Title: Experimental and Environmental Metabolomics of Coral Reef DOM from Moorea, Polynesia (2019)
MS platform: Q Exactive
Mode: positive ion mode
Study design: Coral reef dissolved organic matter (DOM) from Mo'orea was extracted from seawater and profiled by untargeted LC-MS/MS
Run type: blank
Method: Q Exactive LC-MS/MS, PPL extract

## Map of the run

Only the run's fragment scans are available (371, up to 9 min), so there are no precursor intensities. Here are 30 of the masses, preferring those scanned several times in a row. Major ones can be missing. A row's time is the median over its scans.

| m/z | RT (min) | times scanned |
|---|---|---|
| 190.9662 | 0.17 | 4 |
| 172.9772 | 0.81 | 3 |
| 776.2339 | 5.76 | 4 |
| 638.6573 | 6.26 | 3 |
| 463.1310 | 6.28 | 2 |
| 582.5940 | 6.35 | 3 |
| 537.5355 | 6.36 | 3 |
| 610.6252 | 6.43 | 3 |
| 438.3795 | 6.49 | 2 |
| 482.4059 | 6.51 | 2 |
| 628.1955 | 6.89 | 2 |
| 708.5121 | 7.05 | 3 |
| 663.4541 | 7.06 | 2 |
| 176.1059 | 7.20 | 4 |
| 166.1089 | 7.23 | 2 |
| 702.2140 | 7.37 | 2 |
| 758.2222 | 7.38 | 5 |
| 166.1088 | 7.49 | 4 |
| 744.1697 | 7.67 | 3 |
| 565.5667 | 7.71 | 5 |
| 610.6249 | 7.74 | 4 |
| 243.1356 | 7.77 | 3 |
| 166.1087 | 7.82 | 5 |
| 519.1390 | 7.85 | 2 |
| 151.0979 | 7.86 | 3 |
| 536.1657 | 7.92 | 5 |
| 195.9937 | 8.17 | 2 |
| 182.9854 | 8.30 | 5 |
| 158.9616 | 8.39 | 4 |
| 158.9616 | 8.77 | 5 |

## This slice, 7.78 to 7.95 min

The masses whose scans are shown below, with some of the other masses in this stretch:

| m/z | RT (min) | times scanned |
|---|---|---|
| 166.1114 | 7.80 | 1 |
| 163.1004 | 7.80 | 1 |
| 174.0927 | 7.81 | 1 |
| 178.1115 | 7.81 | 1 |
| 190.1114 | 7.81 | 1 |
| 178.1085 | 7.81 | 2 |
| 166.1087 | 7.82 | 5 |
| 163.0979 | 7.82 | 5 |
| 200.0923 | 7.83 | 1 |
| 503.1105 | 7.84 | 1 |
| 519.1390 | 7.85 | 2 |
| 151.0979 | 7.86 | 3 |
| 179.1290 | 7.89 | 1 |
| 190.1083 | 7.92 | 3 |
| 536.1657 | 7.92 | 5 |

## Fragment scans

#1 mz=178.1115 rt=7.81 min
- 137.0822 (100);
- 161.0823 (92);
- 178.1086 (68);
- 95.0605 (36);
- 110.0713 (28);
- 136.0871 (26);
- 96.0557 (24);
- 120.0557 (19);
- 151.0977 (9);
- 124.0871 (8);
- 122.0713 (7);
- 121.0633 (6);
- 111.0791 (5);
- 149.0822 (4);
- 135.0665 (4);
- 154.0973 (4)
Ion formula C8H12N5+; adduct and structure open.
Annotated peaks: 95.0605 C5H7N2+ | 96.0557 C4H6N3+ | 110.0713 C5H8N3+ | 120.0557 C6H6N3+ | 122.0713 C6H8N3+ | 124.0871 C6H10N3+ | 135.0665 C6H7N4+ | 136.0871 C7H10N3+ | 137.0822 C6H9N4+ | 149.0822 C7H9N4+ | 151.0977 C7H11N4+ | 161.0823 C8H9N4+ | 178.1086 precursor

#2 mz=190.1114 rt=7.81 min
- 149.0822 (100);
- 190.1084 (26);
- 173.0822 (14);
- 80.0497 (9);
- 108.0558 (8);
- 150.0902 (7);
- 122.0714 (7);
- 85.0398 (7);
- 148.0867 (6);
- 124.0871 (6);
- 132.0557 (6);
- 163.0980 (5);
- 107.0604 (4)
Ion formula C9H12N5+; adduct and structure open.
Annotated peaks: 80.0497 C5H6N+ | 107.0604 C6H7N2+ | 108.0558 C5H6N3+ | 122.0714 C6H8N3+ | 124.0871 C6H10N3+ | 132.0557 C7H6N3+ | 148.0867 C8H10N3+ | 149.0822 C7H9N4+ | 163.0980 C8H11N4+ | 173.0822 C9H9N4+ | 190.1084 precursor

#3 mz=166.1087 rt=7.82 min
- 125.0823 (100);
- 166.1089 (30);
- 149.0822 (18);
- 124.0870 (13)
Ion formula C7H12N5+; adduct and structure open.
Annotated peaks: 124.0870 C6H10N3+ | 125.0823 C5H9N4+ | 149.0822 C7H9N4+ | 166.1089 precursor

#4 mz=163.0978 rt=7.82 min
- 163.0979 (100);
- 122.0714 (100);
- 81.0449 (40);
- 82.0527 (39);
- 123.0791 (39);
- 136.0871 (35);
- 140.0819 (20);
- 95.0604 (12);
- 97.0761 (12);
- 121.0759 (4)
Ion formula C8H11N4+; adduct and structure open.
Annotated peaks: 81.0449 C4H5N2+ | 95.0604 C5H7N2+ | 97.0761 C5H9N2+ | 121.0759 C7H9N2+ | 122.0714 C6H8N3+ | 123.0791 C6H9N3+• | 136.0871 C7H10N3+ | 163.0979 precursor

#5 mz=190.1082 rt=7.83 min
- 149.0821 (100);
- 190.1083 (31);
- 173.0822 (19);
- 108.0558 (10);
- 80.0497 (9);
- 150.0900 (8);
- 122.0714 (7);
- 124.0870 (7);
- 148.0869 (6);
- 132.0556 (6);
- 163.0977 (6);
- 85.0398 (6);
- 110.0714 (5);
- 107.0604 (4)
Ion formula C9H12N5+; adduct and structure open.
Annotated peaks: 80.0497 C5H6N+ | 107.0604 C6H7N2+ | 108.0558 C5H6N3+ | 110.0714 C5H8N3+ | 122.0714 C6H8N3+ | 124.0870 C6H10N3+ | 132.0556 C7H6N3+ | 148.0869 C8H10N3+ | 149.0821 C7H9N4+ | 163.0977 C8H11N4+ | 173.0822 C9H9N4+ | 190.1083 precursor

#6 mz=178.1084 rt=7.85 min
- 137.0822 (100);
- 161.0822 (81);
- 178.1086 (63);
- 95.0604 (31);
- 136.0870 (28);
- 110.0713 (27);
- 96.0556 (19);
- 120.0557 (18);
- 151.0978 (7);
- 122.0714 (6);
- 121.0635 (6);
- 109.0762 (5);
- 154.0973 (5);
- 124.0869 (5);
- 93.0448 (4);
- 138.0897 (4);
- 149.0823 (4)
Ion formula C8H12N5+; adduct and structure open.
Annotated peaks: 93.0448 C5H5N2+ | 95.0604 C5H7N2+ | 96.0556 C4H6N3+ | 109.0762 C6H9N2+ | 110.0713 C5H8N3+ | 120.0557 C6H6N3+ | 122.0714 C6H8N3+ | 124.0869 C6H10N3+ | 136.0870 C7H10N3+ | 137.0822 C6H9N4+ | 149.0823 C7H9N4+ | 151.0978 C7H11N4+ | 161.0822 C8H9N4+ | 178.1086 precursor

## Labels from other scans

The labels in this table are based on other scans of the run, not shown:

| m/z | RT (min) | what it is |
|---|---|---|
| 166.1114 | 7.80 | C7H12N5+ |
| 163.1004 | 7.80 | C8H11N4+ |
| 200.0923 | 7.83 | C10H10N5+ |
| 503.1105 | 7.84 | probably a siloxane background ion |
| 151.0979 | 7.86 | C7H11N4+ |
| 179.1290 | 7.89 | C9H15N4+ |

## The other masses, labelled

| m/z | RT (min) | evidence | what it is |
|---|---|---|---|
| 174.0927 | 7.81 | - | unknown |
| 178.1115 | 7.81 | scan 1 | C8H12N5+ |
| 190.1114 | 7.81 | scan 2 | C9H12N5+ |
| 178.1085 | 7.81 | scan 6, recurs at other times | C8H12N5+ (perhaps background, or a peak's tail) |
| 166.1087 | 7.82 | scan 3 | C7H12N5+ |
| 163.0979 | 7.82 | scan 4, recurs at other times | C8H11N4+ (perhaps background, or a peak's tail) |
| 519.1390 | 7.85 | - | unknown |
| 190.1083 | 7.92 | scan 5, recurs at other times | C9H12N5+ (perhaps background, or a peak's tail) |
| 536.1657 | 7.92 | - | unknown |